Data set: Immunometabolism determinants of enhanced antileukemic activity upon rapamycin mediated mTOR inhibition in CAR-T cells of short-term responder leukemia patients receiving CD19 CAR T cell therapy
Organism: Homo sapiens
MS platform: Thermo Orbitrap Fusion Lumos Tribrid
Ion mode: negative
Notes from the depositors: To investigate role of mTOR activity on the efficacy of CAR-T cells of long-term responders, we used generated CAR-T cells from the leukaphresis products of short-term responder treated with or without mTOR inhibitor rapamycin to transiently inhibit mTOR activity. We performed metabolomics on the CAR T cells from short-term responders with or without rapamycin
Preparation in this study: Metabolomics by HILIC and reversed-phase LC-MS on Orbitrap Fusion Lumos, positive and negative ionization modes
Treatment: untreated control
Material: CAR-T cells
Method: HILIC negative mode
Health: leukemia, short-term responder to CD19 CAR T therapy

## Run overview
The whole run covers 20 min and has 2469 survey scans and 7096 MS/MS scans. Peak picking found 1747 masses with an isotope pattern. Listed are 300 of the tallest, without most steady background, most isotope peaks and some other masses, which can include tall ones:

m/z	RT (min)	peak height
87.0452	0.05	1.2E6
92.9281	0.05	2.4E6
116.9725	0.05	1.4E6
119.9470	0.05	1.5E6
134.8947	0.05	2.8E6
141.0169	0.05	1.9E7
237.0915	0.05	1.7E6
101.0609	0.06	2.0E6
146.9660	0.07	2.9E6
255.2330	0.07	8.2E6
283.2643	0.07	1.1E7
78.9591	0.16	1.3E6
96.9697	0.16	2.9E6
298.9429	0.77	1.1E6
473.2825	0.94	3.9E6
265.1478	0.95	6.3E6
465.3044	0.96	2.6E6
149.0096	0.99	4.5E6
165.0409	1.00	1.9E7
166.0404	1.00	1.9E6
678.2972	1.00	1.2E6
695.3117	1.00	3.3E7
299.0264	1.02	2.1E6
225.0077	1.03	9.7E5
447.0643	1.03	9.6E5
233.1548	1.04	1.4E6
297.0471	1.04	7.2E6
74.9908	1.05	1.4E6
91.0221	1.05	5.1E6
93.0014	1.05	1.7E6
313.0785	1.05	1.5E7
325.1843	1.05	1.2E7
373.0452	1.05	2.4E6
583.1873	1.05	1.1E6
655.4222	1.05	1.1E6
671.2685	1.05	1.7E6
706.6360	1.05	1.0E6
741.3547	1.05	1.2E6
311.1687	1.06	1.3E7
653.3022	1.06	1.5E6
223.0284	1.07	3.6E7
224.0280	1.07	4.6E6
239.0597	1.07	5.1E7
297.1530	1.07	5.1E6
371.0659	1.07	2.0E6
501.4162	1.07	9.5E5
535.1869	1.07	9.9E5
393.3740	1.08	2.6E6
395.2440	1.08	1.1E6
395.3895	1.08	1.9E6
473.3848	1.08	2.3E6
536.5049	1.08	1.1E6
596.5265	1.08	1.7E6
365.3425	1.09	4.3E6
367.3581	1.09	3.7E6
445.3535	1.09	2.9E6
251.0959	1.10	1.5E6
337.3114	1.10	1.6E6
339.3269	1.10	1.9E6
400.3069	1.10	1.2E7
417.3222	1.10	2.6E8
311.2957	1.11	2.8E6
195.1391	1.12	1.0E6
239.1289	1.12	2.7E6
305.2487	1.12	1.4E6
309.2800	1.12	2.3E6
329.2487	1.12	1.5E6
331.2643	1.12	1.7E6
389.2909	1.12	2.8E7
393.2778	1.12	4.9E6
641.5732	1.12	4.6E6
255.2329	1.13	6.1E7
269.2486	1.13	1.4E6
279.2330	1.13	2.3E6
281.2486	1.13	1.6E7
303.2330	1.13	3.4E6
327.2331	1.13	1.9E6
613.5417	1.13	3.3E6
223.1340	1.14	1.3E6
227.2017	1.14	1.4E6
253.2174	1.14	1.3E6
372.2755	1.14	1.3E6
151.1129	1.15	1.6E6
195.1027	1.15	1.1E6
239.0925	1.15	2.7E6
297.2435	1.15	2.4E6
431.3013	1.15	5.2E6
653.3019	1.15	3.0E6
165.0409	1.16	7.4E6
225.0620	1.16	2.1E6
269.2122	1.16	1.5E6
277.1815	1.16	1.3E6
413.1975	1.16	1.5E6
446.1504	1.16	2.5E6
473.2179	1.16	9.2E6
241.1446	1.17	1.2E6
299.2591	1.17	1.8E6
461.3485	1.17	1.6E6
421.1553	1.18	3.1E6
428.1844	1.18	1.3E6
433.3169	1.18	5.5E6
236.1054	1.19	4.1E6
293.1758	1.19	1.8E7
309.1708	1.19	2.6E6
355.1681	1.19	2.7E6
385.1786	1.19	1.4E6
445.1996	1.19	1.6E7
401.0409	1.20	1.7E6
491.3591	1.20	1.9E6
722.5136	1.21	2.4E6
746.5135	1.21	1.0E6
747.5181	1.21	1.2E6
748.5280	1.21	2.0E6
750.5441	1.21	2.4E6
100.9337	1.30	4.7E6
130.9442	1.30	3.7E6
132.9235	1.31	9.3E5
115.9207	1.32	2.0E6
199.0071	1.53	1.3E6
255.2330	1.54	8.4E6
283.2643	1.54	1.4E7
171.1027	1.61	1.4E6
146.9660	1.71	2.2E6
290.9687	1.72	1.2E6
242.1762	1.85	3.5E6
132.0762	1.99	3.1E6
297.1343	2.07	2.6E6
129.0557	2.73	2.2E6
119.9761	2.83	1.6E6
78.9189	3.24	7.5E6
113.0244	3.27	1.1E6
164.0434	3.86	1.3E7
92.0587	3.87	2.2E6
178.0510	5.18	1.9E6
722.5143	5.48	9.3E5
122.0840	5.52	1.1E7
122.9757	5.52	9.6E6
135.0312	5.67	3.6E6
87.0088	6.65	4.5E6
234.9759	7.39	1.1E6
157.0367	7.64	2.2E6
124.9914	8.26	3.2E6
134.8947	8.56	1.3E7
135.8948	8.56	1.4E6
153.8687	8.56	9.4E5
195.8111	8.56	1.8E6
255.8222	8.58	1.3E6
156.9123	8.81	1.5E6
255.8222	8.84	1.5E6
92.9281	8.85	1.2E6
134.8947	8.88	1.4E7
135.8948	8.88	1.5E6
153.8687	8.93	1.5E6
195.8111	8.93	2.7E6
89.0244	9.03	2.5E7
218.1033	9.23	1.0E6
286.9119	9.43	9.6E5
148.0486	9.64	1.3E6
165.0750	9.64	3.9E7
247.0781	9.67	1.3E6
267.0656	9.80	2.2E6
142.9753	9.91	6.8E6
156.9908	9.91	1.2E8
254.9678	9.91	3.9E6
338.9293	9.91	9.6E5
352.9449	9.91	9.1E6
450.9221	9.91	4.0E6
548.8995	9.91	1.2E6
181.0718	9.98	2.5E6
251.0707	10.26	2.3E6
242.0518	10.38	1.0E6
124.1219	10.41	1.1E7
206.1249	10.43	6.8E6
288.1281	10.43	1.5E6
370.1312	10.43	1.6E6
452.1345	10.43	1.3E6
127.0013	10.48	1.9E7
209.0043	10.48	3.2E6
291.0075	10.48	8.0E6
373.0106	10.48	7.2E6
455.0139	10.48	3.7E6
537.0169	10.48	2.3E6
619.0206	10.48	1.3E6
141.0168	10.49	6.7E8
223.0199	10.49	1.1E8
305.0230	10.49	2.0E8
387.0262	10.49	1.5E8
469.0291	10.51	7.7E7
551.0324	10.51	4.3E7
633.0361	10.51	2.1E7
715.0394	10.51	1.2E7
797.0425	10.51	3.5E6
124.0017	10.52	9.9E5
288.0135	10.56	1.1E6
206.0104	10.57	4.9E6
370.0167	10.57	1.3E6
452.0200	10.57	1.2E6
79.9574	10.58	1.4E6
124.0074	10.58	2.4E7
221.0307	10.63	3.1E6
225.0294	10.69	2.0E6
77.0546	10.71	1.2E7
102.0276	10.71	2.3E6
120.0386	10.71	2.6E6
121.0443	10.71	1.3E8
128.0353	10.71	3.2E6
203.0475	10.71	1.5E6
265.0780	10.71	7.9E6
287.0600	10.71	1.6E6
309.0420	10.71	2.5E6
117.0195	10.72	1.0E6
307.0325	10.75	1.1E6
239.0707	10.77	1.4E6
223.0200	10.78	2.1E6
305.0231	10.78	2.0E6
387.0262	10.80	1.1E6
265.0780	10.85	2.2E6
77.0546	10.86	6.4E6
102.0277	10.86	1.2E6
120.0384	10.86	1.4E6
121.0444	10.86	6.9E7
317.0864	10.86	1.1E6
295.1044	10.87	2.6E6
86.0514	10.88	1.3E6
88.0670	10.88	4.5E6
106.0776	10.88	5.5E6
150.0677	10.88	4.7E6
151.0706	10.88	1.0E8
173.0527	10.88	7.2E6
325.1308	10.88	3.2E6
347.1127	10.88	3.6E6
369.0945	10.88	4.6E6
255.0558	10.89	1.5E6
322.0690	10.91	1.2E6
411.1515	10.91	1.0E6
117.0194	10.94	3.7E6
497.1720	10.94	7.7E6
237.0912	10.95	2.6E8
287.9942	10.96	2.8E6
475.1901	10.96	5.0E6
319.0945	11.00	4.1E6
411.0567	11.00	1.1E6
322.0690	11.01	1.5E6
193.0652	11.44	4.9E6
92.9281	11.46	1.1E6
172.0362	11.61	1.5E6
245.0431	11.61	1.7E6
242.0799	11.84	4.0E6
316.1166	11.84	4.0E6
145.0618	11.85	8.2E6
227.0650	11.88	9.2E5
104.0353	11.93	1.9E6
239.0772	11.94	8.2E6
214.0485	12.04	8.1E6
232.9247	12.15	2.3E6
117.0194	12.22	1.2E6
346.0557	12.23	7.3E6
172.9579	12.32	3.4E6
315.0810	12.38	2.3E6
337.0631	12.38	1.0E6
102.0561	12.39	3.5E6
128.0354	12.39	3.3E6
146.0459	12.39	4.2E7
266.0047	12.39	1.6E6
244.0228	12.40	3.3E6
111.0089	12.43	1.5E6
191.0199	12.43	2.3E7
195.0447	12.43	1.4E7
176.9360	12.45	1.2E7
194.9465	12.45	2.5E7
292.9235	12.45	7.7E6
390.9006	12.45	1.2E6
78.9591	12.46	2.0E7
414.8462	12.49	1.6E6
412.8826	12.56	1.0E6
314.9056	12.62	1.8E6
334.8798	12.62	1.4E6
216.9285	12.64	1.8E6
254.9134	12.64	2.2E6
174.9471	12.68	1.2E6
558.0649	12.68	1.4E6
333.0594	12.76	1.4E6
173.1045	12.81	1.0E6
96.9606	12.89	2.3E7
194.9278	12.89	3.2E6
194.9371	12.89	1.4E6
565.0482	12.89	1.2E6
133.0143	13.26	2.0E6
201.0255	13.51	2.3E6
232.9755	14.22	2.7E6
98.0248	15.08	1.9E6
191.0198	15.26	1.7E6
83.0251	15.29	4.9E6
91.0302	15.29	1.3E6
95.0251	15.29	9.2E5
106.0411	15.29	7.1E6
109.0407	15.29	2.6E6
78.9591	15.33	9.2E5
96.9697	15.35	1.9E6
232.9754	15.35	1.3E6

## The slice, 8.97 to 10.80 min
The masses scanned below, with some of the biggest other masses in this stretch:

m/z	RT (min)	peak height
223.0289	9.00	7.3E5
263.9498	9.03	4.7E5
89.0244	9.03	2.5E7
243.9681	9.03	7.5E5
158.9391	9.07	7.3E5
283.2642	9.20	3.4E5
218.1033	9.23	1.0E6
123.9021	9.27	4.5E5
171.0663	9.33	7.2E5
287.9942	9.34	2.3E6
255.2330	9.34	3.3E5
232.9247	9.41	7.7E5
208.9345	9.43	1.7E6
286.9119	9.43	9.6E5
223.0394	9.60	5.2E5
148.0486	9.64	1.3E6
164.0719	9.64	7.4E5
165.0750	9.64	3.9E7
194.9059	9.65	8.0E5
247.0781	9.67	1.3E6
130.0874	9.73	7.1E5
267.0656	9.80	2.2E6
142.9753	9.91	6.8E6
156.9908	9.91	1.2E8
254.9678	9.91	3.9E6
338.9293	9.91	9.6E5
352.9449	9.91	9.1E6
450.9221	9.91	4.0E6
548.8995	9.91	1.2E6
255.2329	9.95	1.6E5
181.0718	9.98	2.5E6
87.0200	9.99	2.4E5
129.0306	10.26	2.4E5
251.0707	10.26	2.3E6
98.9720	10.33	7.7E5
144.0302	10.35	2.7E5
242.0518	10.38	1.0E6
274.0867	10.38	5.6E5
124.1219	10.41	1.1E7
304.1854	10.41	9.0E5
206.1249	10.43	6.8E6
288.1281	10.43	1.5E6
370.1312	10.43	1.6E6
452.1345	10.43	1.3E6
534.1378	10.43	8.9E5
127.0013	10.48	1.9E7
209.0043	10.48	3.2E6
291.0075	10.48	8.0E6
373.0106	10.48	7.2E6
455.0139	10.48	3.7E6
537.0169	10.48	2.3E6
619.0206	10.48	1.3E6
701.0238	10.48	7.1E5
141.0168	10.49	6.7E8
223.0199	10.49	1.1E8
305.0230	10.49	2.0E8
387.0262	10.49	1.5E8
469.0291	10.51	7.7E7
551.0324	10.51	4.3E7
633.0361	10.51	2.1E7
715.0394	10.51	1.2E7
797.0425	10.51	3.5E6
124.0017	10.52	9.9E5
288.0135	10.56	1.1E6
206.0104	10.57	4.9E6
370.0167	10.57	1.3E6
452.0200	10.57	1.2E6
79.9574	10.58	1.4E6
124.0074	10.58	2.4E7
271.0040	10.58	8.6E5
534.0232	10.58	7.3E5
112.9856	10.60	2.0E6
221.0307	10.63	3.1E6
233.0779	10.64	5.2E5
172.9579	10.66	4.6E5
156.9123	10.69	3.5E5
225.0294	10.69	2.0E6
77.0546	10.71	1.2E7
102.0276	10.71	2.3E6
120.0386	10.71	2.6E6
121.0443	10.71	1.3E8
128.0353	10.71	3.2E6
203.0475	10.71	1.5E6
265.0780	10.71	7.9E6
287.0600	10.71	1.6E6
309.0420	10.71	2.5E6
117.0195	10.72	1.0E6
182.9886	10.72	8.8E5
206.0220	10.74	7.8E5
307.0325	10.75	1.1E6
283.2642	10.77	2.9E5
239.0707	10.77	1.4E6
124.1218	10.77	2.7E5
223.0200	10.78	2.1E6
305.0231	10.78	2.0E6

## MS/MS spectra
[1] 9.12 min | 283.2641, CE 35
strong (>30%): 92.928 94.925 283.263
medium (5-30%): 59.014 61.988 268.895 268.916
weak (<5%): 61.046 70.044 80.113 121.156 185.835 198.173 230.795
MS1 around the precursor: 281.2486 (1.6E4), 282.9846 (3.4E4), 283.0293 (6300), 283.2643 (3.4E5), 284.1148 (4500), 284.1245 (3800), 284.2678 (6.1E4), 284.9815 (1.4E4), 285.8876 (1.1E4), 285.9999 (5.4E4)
Tentative composition C18H35O2-.

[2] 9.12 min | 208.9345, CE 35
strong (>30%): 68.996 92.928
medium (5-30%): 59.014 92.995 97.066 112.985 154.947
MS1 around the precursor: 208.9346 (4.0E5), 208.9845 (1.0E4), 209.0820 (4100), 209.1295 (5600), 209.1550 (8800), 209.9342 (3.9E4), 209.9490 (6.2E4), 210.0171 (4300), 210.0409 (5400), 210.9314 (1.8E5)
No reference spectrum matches. Formula: undetermined.

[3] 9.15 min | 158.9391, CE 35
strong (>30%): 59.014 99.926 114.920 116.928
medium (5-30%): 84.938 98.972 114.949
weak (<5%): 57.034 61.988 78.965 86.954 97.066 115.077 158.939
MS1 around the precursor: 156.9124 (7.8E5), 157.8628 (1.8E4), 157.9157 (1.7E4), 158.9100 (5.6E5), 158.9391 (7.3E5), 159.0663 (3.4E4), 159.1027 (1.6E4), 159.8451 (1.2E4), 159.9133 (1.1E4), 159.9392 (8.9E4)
Reads as inorganic or metal-containing ion.

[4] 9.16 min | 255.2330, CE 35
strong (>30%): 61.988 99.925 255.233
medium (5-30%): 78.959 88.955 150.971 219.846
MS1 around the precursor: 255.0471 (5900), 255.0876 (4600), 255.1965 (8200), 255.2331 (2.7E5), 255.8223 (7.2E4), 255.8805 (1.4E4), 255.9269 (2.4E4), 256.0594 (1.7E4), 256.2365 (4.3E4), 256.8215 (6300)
Tentative composition C16H31O2-. Some main peaks are unassigned, so the spectrum may be mixed.

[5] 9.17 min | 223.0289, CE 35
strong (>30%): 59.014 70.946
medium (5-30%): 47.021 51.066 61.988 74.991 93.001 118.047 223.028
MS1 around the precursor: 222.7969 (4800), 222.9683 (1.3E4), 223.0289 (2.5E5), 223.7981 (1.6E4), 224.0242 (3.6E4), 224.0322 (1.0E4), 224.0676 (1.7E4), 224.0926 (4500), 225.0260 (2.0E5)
Reads as inorganic or metal-containing ion. This scan alone may not settle the call.

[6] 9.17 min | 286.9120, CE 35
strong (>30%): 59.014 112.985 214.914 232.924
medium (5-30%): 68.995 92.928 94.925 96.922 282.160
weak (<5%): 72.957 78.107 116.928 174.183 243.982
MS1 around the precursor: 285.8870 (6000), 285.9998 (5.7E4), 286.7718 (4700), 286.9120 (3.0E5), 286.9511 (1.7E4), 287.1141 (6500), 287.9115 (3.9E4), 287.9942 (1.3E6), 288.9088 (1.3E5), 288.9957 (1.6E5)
Reads as inorganic or metal-containing ion.

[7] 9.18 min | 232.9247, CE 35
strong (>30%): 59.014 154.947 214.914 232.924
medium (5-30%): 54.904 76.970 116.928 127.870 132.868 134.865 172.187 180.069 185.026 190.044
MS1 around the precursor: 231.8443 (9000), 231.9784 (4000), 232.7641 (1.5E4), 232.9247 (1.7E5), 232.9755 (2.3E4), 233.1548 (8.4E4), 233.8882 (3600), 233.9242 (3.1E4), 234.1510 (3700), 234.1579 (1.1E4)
Reads as inorganic or metal-containing ion.

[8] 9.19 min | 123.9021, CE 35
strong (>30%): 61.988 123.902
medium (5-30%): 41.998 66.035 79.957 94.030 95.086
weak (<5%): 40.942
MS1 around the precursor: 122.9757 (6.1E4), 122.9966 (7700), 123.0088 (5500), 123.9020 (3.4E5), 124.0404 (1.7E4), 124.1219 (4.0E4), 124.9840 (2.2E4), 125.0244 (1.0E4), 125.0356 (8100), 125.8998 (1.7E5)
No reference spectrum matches. Formula: undetermined.

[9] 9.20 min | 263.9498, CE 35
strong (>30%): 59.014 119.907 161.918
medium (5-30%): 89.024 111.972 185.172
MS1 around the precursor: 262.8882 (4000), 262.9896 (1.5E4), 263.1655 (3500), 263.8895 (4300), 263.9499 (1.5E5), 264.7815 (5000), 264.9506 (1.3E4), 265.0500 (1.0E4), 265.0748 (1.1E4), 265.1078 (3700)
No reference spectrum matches. Formula: undetermined. By mass alone: 59.014 C2H3O2-.

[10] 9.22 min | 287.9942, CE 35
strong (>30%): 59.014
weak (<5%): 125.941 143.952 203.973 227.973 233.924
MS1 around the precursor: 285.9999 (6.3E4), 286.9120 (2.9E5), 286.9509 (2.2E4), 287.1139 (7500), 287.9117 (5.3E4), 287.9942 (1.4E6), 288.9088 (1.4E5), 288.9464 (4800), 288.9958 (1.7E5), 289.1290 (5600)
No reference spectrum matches. Tentative formulas, best first: C8H8N3O5P2- 0.15. By mass alone: 59.014 C2H3O2-.

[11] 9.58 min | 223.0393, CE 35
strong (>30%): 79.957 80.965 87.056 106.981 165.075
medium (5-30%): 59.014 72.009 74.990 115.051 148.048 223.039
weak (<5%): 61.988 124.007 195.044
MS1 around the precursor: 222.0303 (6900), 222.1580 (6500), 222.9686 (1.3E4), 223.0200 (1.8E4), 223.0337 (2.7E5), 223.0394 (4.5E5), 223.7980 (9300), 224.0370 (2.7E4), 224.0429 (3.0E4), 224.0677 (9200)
Likely formula C6H12N2O5S ([M-H]-, ion C6H11N2O5S-). Likely class: Carboxylic acids and derivatives.
Peaks: m/z 223.039 C6H11N2O5S- (precursor) | m/z 124.007 C2H6NO3S- loss of C4H5NO2 | m/z 115.051 C4H7N2O2- | m/z 106.981 C2H3O3S- | m/z 87.056 C3H7N2O- | m/z 80.965 HO3S- | m/z 74.990 C2H3OS- | m/z 72.009 C2H2NO2- | m/z 59.014 C2H3O2-

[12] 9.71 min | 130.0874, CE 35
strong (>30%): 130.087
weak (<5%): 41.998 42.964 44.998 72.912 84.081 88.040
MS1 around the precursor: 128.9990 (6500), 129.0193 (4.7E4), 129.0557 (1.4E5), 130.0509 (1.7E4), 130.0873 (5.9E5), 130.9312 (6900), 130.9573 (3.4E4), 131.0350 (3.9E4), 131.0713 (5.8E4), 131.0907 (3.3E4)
Ion formula C6H12NO2-; adduct and structure open.
Peaks: m/z 130.087 C6H12NO2- (precursor) | m/z 88.040 C3H6NO2- loss of C3H6 | m/z 84.081 C5H10N- loss of CH2O2 | m/z 44.998 CHO2- loss of C5H11N | m/z 41.998 CNO- loss of C5H12O

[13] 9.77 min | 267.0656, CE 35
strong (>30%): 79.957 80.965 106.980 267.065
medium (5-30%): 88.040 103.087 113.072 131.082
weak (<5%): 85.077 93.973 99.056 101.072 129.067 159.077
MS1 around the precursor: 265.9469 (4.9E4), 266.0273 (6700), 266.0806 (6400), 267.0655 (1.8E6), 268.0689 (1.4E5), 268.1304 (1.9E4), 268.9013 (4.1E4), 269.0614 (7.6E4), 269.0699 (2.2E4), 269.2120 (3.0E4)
Likely formula C8H16N2O6S ([M-H]-, ion C8H15N2O6S-).
Ranked candidates for C8H16N2O6S [M-H]-: 48% O=CN(CCO)CCN(C=O)CCS(=O)(=O)O | 52% none of these
Peaks: m/z 267.065 C8H15N2O6S- (precursor) | m/z 131.082 C5H11N2O2- | m/z 113.072 C5H9N2O- | m/z 106.980 C2H3O3S- | m/z 103.087 C4H11N2O- | m/z 101.072 C4H9N2O- | m/z 88.040 C3H6NO2- | m/z 80.965 HO3S-

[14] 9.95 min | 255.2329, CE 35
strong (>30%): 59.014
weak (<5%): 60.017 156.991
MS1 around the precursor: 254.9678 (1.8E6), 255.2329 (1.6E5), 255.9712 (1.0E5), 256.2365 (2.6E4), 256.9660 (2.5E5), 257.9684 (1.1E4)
Likely formula C16H32O2 ([M-H]-, ion C16H31O2-). Likely class: Fatty Acyls.
Peaks: m/z 59.014 C2H3O2-

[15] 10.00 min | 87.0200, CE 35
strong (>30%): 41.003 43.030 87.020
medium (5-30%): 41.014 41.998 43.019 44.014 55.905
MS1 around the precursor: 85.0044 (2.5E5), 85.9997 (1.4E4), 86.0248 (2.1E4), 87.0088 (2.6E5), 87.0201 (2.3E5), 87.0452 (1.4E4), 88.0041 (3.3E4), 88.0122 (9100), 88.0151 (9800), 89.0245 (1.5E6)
Ion formula C2H3N2O2-; adduct and structure open.
Peaks: m/z 87.020 C2H3N2O2- (precursor) | m/z 44.014 CH2NO- loss of HNCO | m/z 41.998 CNO- loss of CH3NO

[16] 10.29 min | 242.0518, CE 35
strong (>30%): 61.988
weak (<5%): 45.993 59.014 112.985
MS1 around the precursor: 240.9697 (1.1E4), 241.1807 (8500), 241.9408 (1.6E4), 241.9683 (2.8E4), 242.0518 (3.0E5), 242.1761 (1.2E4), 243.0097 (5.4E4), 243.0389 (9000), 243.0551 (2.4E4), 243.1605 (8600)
Ion formula C6H12NO9-; adduct and structure open.

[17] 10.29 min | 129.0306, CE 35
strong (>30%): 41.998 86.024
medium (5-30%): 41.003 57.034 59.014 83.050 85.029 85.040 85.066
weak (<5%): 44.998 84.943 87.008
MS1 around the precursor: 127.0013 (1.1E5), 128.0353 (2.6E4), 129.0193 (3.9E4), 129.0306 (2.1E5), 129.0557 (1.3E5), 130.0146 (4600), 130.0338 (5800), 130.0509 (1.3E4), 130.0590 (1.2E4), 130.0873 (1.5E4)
Ion formula C4H5N2O3-; adduct and structure open. Likely class: Carboxylic acids and derivatives.
Peaks: m/z 86.024 C3H4NO2- loss of HNCO | m/z 85.040 C3H5N2O- loss of CO2 | m/z 59.014 C2H3O2- loss of C2H2N2O | m/z 57.034 C3H5O- loss of CN2O2 | m/z 44.998 CHO2- loss of C3H4N2O | m/z 41.998 CNO- loss of C3H5NO2 | m/z 41.003 C2HO- loss of C2H4N2O2

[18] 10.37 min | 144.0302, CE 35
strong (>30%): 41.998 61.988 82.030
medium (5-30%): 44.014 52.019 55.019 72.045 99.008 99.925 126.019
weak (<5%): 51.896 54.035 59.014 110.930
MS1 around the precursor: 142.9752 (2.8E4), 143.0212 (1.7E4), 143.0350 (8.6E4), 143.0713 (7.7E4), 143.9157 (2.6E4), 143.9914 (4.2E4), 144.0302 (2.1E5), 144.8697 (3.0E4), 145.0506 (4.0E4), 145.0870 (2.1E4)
Ion formula C5H6NO4-; adduct and structure open.
Peaks: m/z 126.019 C5H4NO3- loss of H2O | m/z 99.008 C4H3O3- loss of CH3NO | m/z 82.030 C4H4NO- loss of CH2O3 | m/z 72.045 C3H6NO- loss of C2O3 | m/z 55.019 C3H3O- loss of C2H3NO3 | m/z 52.019 C3H2N- loss of C2H4O4 | m/z 44.014 CH2NO- | m/z 41.998 CNO-

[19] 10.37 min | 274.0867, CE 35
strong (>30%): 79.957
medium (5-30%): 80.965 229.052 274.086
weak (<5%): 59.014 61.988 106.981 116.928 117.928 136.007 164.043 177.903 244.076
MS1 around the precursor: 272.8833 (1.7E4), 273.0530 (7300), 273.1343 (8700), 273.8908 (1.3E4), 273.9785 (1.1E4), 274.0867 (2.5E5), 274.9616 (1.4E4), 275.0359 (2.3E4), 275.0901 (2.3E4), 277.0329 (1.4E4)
Likely formula C10H17N3O4S ([M-H]-, ion C10H16N3O4S-).
Ranked candidates for C10H17N3O4S [M-H]-: 19% Nc1ccc(N(CCO)CCS(=O)(=O)O)cc1N (in silico) | 81% none of these
Peaks: m/z 274.086 C10H16N3O4S- (precursor) | m/z 80.965 HO3S-

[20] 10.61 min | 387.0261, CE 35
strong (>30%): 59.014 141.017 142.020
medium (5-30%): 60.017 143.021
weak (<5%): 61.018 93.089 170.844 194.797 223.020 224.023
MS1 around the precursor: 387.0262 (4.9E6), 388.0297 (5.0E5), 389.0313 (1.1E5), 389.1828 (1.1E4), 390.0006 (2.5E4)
Probably not a sample metabolite as such: salt cluster ion, C10H15O10Na4-.

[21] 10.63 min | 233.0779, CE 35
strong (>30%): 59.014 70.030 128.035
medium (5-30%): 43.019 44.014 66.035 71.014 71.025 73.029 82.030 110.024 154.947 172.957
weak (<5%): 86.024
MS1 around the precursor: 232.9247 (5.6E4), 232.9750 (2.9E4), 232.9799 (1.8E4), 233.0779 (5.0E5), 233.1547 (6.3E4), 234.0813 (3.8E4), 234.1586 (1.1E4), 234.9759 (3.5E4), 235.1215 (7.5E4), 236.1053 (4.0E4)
Likely formula C8H14N2O6 ([M-H]-, ion C8H13N2O6-).
Peaks: m/z 128.035 C5H6NO3- | m/z 110.024 C5H4NO2- | m/z 86.024 C3H4NO2- | m/z 82.030 C4H4NO- | m/z 73.029 C3H5O2- | m/z 71.025 C2H3N2O- | m/z 71.014 C3H3O2- | m/z 70.030 C3H4NO- | m/z 66.035 C4H4N- | m/z 59.014 C2H3O2- | m/z 44.014 CH2NO- | m/z 43.019 C2H3O-

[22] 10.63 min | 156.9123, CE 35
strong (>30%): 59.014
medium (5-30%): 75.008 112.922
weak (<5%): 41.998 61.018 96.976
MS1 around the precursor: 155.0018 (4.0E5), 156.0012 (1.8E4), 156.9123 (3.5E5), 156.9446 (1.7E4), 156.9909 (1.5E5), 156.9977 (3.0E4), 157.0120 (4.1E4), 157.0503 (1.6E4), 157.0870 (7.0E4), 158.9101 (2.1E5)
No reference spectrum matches. Formula: undetermined. Precursor loses CO2 to 112.922.

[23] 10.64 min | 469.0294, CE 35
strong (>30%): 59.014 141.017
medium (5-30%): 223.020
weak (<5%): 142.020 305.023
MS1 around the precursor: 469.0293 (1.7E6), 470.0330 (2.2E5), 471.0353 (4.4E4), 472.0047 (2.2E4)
Probably not a sample metabolite as such: salt cluster ion, C12H18O12Na5-.

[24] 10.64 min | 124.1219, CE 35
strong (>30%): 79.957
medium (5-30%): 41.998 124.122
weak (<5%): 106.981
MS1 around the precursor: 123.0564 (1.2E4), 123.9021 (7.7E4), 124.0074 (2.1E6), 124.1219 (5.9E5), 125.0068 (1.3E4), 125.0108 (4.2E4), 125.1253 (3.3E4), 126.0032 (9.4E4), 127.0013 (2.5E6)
Reads as inorganic or metal-containing ion. This scan alone may not settle the call. The spectrum may be mixed.

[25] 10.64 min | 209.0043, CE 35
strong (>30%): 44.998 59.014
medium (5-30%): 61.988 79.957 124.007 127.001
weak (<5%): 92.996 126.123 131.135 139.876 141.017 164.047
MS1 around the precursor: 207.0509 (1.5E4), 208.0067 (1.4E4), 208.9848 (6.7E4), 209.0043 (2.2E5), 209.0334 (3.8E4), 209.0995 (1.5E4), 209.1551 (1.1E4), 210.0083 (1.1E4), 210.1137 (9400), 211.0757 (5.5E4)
Probably not a sample metabolite as such: salt cluster ion, C5H7O6Na2-.

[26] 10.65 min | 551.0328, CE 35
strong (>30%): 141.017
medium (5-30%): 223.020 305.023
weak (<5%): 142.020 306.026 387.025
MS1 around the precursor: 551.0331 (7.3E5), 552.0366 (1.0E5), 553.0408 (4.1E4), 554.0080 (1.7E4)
Probably not a sample metabolite as such: salt cluster ion, C14H21O14Na6-.

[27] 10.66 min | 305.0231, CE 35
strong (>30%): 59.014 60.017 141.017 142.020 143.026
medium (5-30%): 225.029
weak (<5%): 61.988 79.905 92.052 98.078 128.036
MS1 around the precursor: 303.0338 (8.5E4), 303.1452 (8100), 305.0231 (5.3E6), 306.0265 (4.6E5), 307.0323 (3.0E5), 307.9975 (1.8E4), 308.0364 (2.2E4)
Probably not a sample metabolite as such: salt cluster ion, C8H12O8Na3-.

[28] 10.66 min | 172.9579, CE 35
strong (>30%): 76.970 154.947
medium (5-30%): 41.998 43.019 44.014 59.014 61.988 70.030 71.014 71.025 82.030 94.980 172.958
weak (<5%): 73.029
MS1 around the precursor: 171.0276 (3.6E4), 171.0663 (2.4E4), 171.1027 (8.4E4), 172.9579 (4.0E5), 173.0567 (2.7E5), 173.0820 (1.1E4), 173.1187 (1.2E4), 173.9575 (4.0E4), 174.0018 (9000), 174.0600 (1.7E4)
Tentative composition C2H5O5S2-.
Peaks: m/z 172.958 C2H5O5S2- (precursor) | m/z 154.947 C2H3O4S2- loss of H2O | m/z 94.980 CH3O3S- loss of CH2O2S | m/z 76.970 CHO2S- loss of CH4O3S | m/z 59.014 C2H3O2- | m/z 43.019 C2H3O-

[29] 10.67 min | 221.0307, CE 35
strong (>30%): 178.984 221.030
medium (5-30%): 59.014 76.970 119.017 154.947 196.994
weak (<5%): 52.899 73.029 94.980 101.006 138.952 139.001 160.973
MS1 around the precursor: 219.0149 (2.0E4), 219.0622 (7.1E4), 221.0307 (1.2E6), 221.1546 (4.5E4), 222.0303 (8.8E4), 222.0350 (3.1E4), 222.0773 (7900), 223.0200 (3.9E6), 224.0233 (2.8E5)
Reads as inorganic or metal-containing ion.

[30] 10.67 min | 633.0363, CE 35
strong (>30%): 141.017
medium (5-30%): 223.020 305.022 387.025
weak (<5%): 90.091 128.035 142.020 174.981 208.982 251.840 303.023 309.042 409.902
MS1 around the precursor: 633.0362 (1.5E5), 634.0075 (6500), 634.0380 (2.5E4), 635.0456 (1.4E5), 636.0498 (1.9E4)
Probably not a sample metabolite as such: salt cluster ion, C16H24O16Na7-.

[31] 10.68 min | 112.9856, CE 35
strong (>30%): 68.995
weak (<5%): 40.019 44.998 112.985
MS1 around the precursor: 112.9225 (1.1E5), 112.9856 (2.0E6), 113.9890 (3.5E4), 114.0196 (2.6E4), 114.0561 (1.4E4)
[M-H]- of C2HF3O2; a weak lead is Trifluoroacetic acid, O=C(O)C(F)(F)F or something close to it. Likely class: Carboxylic acids and derivatives.
Ranked candidates for C2HF3O2 [M-H]-: 49% Trifluoroacetic acid, O=C(O)C(F)(F)F | 51% none of these
Peaks: m/z 112.985 C2F3O2- (precursor) | m/z 68.995 CF3- loss of CO2

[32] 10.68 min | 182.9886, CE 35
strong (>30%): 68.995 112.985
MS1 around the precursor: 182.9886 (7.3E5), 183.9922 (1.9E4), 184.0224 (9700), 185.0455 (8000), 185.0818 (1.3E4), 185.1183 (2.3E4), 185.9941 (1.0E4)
Ion formula C3HF6O2-; adduct and structure open. Likely class: Organooxygen compounds. This scan alone may not settle the call.
Peaks: m/z 112.985 C2F3O2- loss of CHF3 | m/z 68.995 CF3-

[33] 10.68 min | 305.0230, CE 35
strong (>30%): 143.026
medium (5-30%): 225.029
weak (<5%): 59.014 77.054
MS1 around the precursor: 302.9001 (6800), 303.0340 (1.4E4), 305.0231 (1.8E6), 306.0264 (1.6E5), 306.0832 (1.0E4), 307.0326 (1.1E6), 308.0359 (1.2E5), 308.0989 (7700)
Probably not a sample metabolite as such: salt cluster ion, C8H12O8Na3-. This scan alone may not settle the call.

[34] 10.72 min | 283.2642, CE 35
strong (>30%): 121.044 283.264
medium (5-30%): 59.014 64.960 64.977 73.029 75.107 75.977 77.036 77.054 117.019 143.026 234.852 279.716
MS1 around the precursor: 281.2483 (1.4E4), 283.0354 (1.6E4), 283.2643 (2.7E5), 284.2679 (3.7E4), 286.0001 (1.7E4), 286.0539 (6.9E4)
Ion formula C18H35O2-; adduct and structure open. This scan alone may not settle the call.

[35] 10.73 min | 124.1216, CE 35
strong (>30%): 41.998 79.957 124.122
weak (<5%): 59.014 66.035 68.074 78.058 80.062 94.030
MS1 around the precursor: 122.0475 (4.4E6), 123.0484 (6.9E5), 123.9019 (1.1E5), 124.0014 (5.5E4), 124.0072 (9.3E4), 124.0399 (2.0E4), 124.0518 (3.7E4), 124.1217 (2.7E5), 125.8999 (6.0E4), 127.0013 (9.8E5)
Reads as inorganic or metal-containing ion. This scan alone may not settle the call. The spectrum may be mixed.

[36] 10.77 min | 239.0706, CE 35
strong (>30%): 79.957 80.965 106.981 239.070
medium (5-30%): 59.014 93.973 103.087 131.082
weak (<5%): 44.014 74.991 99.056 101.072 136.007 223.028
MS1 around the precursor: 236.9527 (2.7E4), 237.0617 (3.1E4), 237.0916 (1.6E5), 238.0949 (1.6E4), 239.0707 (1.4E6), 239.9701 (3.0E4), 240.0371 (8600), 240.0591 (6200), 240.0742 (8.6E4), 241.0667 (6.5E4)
Likely formula C7H16N2O5S ([M-H]-, ion C7H15N2O5S-).
Peaks: m/z 239.070 C7H15N2O5S- (precursor) | m/z 131.082 C5H11N2O2- | m/z 106.981 C2H3O3S- | m/z 103.087 C4H11N2O- | m/z 80.965 HO3S- | m/z 59.014 C2H3O2-

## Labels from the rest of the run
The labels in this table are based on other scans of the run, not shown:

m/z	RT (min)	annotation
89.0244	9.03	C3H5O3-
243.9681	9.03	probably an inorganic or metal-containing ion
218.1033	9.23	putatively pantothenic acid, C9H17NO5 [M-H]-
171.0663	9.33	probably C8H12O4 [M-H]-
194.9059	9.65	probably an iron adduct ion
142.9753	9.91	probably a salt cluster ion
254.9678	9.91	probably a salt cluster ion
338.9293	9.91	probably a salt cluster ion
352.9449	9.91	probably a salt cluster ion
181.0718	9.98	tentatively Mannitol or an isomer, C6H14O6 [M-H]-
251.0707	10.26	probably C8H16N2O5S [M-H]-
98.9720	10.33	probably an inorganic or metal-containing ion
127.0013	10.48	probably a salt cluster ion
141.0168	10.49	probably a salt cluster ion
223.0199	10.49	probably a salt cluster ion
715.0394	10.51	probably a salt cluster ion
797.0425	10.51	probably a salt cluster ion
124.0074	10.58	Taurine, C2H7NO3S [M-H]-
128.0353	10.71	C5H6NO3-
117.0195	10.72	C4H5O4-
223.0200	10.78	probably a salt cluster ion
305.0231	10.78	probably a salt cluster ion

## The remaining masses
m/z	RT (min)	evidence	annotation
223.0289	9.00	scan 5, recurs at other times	probably an inorganic or metal-containing ion (perhaps background, or a peak's tail)
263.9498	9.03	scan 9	unassigned
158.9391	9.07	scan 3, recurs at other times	probably an inorganic or metal-containing ion (perhaps background, or a peak's tail)
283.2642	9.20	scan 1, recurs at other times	tentatively C18H35O2- (perhaps background, or a peak's tail)
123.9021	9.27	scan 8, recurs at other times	unassigned (perhaps background, or a peak's tail)
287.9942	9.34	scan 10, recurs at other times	unassigned (perhaps background, or a peak's tail)
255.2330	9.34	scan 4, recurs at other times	tentatively C16H31O2- (the spectrum may be mixed) (perhaps background, or a peak's tail)
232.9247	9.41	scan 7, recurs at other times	probably an inorganic or metal-containing ion (perhaps background, or a peak's tail)
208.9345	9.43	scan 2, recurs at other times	unassigned (perhaps background, or a peak's tail)
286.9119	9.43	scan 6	probably an inorganic or metal-containing ion
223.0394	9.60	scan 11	probably C6H12N2O5S [M-H]-
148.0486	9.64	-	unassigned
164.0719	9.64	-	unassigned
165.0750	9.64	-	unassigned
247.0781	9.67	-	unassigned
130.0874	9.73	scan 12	C6H12NO2-
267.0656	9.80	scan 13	probably C8H16N2O6S [M-H]-
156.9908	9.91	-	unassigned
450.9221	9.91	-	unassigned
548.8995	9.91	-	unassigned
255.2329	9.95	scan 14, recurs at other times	probably C16H32O2 [M-H]- (perhaps background, or a peak's tail)
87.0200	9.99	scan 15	C2H3N2O2-
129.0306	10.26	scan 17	C4H5N2O3-
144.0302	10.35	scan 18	C5H6NO4-
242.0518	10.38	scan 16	C6H12NO9-
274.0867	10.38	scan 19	probably C10H17N3O4S [M-H]-
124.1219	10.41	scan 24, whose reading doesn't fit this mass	unassigned
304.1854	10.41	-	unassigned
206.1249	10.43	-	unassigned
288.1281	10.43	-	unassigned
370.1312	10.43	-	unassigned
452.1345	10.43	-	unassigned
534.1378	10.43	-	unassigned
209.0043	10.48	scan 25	probably a salt cluster ion
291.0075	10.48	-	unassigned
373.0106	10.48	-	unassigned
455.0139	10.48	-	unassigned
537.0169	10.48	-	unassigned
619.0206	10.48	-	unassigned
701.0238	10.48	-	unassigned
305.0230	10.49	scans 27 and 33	probably a salt cluster ion
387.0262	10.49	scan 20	probably a salt cluster ion
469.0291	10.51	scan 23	probably a salt cluster ion
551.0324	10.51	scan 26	probably a salt cluster ion
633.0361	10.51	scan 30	probably a salt cluster ion
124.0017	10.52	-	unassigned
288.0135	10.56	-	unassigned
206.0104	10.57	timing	probably [M-H+CH3COONa]- of the molecule that gives 124.0074 (Taurine)
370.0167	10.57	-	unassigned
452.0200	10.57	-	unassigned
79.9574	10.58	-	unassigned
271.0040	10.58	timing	probably [2M+Na-2H]- of the molecule that gives 124.0074 (Taurine)
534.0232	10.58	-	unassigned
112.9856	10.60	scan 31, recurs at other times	tentatively Trifluoroacetic acid or an isomer, C2HF3O2 [M-H]-, usually a lab contaminant (perhaps background, or a peak's tail)
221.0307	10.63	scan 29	probably an inorganic or metal-containing ion
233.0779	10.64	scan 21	probably C8H14N2O6 [M-H]-
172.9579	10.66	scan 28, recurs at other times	tentatively C2H5O5S2- (perhaps background, or a peak's tail)
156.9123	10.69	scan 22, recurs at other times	unassigned (perhaps background, or a peak's tail)
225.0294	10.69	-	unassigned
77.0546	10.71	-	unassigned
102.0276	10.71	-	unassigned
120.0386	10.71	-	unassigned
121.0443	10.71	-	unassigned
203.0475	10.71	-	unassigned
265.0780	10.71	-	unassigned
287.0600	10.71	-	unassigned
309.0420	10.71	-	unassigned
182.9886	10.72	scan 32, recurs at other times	probably C3HF6O2- (perhaps background, or a peak's tail)
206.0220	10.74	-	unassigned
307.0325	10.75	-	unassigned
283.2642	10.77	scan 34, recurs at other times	probably C18H35O2- (perhaps background, or a peak's tail)
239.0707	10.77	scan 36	probably C7H16N2O5S [M-H]-
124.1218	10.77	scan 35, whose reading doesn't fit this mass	unassigned

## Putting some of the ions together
- At 10.58 min, 3 masses probably come from one molecule, Taurine (C2H7NO3S): 124.0074 [M-H]-, 206.0104 [M-H+CH3COONa]- and 271.0040 [2M+Na-2H]-.